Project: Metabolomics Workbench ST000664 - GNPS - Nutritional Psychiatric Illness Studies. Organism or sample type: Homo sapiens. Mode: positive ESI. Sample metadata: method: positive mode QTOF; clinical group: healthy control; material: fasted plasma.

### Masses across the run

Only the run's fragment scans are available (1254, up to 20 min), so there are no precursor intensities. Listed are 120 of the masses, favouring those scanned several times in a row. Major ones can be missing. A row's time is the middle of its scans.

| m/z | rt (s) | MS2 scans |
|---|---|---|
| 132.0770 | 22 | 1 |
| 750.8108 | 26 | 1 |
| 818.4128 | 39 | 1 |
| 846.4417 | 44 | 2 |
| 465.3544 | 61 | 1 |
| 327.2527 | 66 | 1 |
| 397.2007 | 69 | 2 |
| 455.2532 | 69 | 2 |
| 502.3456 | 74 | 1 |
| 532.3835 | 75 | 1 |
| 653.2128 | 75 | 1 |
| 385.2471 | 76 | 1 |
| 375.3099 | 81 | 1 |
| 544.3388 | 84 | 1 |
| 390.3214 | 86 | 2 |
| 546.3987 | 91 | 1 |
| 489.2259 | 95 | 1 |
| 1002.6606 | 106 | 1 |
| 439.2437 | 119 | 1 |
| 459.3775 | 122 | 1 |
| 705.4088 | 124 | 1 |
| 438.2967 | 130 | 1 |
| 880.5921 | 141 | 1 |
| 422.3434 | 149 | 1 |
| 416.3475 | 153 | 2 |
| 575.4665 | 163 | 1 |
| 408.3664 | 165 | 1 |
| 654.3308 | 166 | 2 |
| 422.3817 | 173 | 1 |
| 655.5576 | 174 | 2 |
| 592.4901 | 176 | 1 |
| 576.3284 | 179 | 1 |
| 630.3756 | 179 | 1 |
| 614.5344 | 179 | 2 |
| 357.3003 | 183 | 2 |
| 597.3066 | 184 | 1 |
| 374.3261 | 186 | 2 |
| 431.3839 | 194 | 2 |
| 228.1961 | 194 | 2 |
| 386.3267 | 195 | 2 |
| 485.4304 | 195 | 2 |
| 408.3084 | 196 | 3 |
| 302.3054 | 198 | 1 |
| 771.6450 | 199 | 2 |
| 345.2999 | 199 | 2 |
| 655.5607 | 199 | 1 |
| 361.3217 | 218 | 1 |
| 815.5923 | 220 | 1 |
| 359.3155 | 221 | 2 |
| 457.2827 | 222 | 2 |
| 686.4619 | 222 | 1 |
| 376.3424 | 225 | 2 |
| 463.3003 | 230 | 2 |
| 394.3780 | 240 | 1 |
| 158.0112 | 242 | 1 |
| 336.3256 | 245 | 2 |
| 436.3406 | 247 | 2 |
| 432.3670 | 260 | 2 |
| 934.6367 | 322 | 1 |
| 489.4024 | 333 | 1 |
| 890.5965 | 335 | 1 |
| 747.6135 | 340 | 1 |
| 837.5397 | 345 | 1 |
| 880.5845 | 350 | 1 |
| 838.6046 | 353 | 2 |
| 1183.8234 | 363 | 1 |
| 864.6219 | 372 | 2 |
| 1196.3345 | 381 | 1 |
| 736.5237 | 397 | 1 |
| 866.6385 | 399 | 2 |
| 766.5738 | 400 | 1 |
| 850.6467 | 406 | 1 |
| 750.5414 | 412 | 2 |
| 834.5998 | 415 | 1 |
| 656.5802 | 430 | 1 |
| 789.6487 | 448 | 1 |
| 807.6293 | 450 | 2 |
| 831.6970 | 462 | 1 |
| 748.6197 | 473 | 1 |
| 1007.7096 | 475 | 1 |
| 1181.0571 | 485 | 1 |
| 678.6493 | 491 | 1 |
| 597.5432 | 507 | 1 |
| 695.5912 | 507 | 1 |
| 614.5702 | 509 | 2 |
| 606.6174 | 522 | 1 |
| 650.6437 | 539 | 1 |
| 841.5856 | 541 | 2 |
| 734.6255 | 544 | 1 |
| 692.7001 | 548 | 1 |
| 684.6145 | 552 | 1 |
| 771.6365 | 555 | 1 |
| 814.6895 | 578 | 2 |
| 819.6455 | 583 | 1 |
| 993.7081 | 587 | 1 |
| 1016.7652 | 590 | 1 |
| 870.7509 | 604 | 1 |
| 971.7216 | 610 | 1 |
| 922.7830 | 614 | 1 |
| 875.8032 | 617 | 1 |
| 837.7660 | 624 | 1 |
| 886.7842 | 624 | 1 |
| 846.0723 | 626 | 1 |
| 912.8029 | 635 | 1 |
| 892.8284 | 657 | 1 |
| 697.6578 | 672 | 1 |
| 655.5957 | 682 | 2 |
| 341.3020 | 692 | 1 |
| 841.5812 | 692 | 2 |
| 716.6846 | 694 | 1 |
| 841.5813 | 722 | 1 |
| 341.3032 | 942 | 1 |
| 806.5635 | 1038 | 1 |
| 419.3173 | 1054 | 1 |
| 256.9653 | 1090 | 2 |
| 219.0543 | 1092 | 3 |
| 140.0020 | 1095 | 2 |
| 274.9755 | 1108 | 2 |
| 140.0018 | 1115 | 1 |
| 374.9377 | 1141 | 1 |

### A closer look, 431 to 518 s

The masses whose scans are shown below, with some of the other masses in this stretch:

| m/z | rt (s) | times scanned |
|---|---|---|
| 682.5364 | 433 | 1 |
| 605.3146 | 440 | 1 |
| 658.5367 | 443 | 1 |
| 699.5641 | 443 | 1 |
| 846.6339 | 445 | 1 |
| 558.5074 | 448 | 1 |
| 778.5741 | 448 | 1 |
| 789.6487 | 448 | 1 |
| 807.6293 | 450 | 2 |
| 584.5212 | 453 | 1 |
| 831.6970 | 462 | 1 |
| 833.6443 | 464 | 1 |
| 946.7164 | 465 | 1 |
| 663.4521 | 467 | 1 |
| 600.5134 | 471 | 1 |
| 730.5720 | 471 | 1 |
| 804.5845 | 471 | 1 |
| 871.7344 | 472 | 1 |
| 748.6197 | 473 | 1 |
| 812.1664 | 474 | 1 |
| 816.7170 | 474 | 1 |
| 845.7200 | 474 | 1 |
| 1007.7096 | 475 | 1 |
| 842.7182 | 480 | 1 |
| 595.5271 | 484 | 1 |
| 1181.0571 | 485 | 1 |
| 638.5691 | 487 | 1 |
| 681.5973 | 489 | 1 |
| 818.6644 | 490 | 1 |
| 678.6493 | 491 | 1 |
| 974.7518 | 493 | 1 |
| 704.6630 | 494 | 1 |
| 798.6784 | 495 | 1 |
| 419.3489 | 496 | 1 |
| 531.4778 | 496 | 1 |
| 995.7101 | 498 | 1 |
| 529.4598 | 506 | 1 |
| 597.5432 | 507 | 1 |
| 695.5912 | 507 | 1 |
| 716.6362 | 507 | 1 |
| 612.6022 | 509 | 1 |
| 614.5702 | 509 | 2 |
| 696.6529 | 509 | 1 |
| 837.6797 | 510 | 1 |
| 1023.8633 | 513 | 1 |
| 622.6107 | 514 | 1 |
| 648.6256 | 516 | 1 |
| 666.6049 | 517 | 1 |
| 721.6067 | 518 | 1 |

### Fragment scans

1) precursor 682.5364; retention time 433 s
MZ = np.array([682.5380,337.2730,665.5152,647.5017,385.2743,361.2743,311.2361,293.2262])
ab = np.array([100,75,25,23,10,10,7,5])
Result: Fragments are those of a diacylglycerol. Mass fits DG 40:8, C43H68O5, as [M+NH4]+. Only the total of carbons and double bonds is known.
Annotated peaks:
- 682.5380 precursor
- 665.5152 C43H69O5+
- 647.5017 C43H67O4+
- 385.2743 C25H37O3+
- 361.2743 C23H37O3+
- 337.2730 C21H37O3+
- 311.2361 C22H31O+
- 293.2262 C22H29+

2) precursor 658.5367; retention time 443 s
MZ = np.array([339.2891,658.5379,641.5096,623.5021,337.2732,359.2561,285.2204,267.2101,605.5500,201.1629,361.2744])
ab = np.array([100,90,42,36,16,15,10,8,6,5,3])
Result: DG 18:1_20:5, C41H68O5, [M+NH4]+; diacylglycerol by its class-specific fragments.
Annotated peaks:
- 658.5379 precursor
- 623.5021 C41H67O4+
- 359.2561 C23H35O3+
- 339.2891 C21H39O3+
- 337.2732 C21H37O3+
- 285.2204 C20H29O+
- 267.2101 C20H27+
- 201.1629 C15H21+

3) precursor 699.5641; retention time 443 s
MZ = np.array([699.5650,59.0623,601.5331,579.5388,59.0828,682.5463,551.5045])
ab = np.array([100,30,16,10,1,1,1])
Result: Reads as inorganic or metal-containing ion. (p = 0.80)

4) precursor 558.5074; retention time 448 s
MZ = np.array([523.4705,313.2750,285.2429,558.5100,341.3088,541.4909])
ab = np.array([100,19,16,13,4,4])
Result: Tentative composition C33H68NO5+.
Annotated peaks:
- 558.5100 precursor
- 523.4705 C33H63O4+
- 313.2750 C19H37O3+
- 285.2429 C17H33O3+

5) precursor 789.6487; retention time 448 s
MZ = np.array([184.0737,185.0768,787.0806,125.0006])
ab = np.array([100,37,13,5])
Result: Tentative composition C44H90N2O7P+. (p = 0.78).
Annotated peaks:
- 184.0737 C5H15NO4P+
- 125.0006 C2H6O4P+

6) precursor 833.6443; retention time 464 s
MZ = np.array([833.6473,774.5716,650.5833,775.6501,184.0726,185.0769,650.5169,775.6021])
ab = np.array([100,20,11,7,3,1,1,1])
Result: Ion formula C47H91N2NaO6P+; adduct and structure open. (p = 0.99) Likely class: Sphingolipids.

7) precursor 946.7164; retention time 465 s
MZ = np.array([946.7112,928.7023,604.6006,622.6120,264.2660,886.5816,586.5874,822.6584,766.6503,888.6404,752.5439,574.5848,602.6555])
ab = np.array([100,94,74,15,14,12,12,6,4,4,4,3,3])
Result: Level 3: C52H99NO13 | [M+H]+ | Hex2Cer 40:1;O2 or isomer. Only the total of carbons and double bonds is known. Class: dihexosylceramide.
Annotated peaks:
- 946.7112 precursor
- 622.6120 C40H80NO3+
- 604.6006 C40H78NO2+

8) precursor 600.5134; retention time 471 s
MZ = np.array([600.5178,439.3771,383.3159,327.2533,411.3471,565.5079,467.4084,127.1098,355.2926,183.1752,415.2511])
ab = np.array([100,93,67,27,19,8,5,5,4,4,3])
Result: Likely formula C35H66O6 ([M+NH4]+, ion C35H70NO6+). (p = 0.97). Likely class: Glycerolipids.
Annotated peaks:
- 600.5178 precursor
- 467.4084 C29H55O4+
- 439.3771 C27H51O4+
- 411.3471 C25H47O4+
- 383.3159 C23H43O4+
- 327.2533 C19H35O4+
- 183.1752 C12H23O+

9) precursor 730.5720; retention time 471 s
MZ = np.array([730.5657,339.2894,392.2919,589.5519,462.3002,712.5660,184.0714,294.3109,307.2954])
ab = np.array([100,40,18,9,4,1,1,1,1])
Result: Tentative: PE O-36:2 (C41H80NO7P, [M+H]+). Only the total of carbons and double bonds is known. Class: ether phosphatidylethanolamine.
Annotated peaks:
- 712.5660 C41H79NO6P+
- 462.3002 C23H45NO6P+
- 392.2919 C20H43NO4P+
- 339.2894 C21H39O3+

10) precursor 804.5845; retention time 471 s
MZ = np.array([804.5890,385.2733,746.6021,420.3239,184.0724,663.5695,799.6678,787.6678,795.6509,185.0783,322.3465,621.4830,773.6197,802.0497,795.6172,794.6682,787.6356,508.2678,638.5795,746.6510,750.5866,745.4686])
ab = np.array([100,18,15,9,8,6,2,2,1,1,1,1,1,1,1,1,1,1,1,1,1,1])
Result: Ion formula C47H83NO7P+; adduct and structure open. (p = 0.99). Likely class: Glycerophospholipids.
Annotated peaks:
- 804.5890 precursor
- 621.4830 C34H70O7P+
- 322.3465 C22H44N+
- 184.0724 C5H15NO4P+

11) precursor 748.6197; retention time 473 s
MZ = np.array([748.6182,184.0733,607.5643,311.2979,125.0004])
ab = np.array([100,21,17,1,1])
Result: [M+H]+ of PC O-34:0, C42H86NO7P (rule-based lipid annotation).
Annotated peaks:
- 748.6182 precursor
- 607.5643 C39H75O4+
- 184.0733 C5H15NO4P+

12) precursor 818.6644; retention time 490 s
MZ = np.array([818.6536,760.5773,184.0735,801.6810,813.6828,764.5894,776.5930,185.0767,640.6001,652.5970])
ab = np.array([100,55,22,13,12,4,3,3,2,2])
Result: Tentative composition C46H93NO8P+.

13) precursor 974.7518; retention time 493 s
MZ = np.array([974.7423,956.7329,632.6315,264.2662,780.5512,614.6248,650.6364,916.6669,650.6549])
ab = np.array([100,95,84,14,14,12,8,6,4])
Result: Tentative: Hex2Cer 18:1;O2/24:0 (C54H103NO13, [M+H]+). Class: dihexosylceramide.
Annotated peaks:
- 974.7423 precursor
- 632.6315 C42H82NO2+
- 614.6248 C42H80NO+

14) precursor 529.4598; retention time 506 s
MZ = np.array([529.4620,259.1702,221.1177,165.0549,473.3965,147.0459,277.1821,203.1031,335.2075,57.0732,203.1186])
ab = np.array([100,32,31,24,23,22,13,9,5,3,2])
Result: [M+H]+ of C35H60O3; a weak lead is CCCCCCCCCCCCCCCCCCOC(=O)C=Cc1cc(C(C)(C)C)c(O)c(C(C)(C)C)c1 or something close to it. (p = 0.67).
Annotated peaks:
- 529.4620 precursor
- 473.3965 C31H53O3+
- 259.1702 C17H23O2+
- 221.1177 C13H17O3+
- 165.0549 C9H9O3+

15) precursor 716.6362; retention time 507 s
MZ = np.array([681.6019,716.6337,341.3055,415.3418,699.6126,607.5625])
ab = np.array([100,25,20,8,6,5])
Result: Likely formula C42H82O7 ([M+NH4]+, ion C42H86NO7+). (p = 0.99). Likely class: Glycerolipids.
Candidates for C42H82O7 [M+NH4]+, with the chance of each:
- CCCCCCCCCCCCCCCCCC(=O)OCC(O)COCC(O)COC(=O)CCCCCCCCCCCCCCCCC, p=12%
- CCCCCCCCCCCCCCCCCC(=O)OCC(COCC(O)CO)OC(=O)CCCCCCCCCCCCCCCCC, p=7%
- CCCCCCCCCCCCCCCCCC(=O)OC(CO)COCC(CO)OC(=O)CCCCCCCCCCCCCCCCC, p=6%
- CCCCCCCCCCCCCCCCCC(=O)OCC(O)COCC(CO)OC(=O)CCCCCCCCCCCCCCCCC, p=4%
- CCCCCCCCCCCCCCCCCC(=O)OCC(COC(=O)CCCCCCCCCCCCCCCCC)OCC(O)CO (in silico), p=3%
- not listed, p=68%
Annotated peaks:
- 716.6337 precursor
- 699.6126 C42H83O7+
- 681.6019 C42H81O6+
- 607.5625 C39H75O4+
- 415.3418 C24H47O5+
- 341.3055 C21H41O3+

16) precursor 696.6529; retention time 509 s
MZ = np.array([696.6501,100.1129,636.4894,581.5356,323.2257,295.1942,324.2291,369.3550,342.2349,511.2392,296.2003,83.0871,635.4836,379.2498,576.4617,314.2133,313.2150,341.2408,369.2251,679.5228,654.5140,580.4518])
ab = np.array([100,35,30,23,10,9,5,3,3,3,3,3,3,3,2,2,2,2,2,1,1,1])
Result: Tentative composition C43H86NO5+. (p = 0.64).
Candidates for C43H85NO5 [M+H]+, with the chance of each:
- CC(C)CCC(COC(=O)CCCCCCCC(CCCCCCCC(=O)OCC(CCC(C)C)C(C)C)OCCCCN(C)C)C(C)C, p=12%
- CCCCCCCCCCCCCCCCCC(=O)OCC(COCCN(CC)CC)OC(=O)CCCCCCCCCCCCCCC (in silico), p=4%
- not listed, p=84%
Annotated peaks:
- 696.6501 precursor
- 324.2291 C19H32O4+•
- 100.1129 C6H14N+

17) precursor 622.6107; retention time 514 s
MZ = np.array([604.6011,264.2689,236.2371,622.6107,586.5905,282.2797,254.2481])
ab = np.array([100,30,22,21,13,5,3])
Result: Likely formula C40H79NO3 ([M+H]+, ion C40H80NO3+). (p = 0.99). Likely class: Sphingolipids.
Annotated peaks:
- 622.6107 precursor
- 604.6011 C40H78NO2+
- 586.5905 C40H76NO+
- 282.2797 C18H36NO+
- 264.2689 C18H34N+
- 236.2371 C16H30N+

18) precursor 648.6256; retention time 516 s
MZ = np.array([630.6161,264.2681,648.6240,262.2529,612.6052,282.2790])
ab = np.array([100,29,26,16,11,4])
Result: Ion formula C42H82NO3+; adduct and structure open. (p = 1.00). Likely class: Sphingolipids.
Annotated peaks:
- 648.6240 precursor
- 630.6161 C42H80NO2+
- 612.6052 C42H78NO+
- 282.2790 C18H36NO+
- 264.2681 C18H34N+
- 262.2529 C18H32N+

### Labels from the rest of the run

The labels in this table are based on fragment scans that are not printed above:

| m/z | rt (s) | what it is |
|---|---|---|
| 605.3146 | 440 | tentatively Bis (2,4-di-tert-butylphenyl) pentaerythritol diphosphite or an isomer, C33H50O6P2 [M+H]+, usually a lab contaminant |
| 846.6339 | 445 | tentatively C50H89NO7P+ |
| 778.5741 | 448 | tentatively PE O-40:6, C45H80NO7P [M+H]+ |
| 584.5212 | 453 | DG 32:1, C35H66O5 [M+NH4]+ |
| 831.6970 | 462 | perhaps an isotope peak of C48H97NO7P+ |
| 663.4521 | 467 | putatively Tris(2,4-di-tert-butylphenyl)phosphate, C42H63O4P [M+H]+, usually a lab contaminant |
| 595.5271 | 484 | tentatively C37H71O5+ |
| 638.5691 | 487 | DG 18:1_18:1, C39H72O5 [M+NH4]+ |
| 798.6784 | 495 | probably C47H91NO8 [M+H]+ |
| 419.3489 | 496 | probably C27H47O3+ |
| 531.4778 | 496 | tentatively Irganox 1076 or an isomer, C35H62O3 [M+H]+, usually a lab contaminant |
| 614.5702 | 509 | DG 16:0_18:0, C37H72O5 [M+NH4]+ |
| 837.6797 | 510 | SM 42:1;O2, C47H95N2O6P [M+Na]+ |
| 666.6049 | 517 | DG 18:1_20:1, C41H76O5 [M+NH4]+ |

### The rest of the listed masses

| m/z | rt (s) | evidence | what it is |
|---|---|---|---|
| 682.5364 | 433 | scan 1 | DG 40:8, C43H68O5 [M+NH4]+ |
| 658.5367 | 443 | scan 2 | DG 18:1_20:5, C41H68O5 [M+NH4]+ |
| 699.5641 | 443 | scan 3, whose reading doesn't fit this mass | unknown |
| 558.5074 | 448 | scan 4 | tentatively C33H68NO5+ |
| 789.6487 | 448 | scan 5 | tentatively C44H90N2O7P+ |
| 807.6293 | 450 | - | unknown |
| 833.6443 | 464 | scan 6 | C47H91N2NaO6P+ |
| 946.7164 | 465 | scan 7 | tentatively Hex2Cer 40:1;O2 or an isomer, C52H99NO13 [M+H]+ |
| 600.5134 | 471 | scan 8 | probably C35H66O6 [M+NH4]+ |
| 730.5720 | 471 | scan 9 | tentatively PE O-36:2 or an isomer, C41H80NO7P [M+H]+ |
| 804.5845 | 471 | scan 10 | C47H83NO7P+ |
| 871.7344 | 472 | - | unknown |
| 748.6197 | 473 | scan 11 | PC O-34:0, C42H86NO7P [M+H]+ |
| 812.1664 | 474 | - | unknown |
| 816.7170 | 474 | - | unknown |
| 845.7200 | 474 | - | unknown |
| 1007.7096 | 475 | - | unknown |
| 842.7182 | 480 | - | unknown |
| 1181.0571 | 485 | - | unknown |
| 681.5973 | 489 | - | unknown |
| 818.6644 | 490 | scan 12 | tentatively C46H93NO8P+ |
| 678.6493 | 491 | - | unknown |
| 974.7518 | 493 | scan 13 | tentatively Hex2Cer 18:1;O2/24:0 or an isomer, C54H103NO13 [M+H]+ |
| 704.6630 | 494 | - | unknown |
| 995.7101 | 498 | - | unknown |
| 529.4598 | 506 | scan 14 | tentatively CCCCCCCCCCCCCCCCCCOC(=O)C=Cc1cc(C(C)(C)C)c(O)c(C(C)(C)C)c1 or an isomer, C35H60O3 [M+H]+, usually a lab contaminant |
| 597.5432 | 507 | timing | probably [M+H]+ of the molecule that gives 614.5702 (DG 16:0_18:0) |
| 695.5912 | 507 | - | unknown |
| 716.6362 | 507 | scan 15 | probably C42H82O7 [M+NH4]+ |
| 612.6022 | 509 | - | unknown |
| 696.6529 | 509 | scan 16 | tentatively C43H86NO5+ |
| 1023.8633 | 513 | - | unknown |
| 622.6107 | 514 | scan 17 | probably C40H79NO3 [M+H]+ |
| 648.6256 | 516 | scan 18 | C42H82NO3+ |
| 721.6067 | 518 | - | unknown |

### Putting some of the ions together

- At 509 s, 2 masses probably come from one molecule, DG 16:0_18:0 (C37H72O5): 614.5702 [M+NH4]+ and 597.5432 [M+H]+.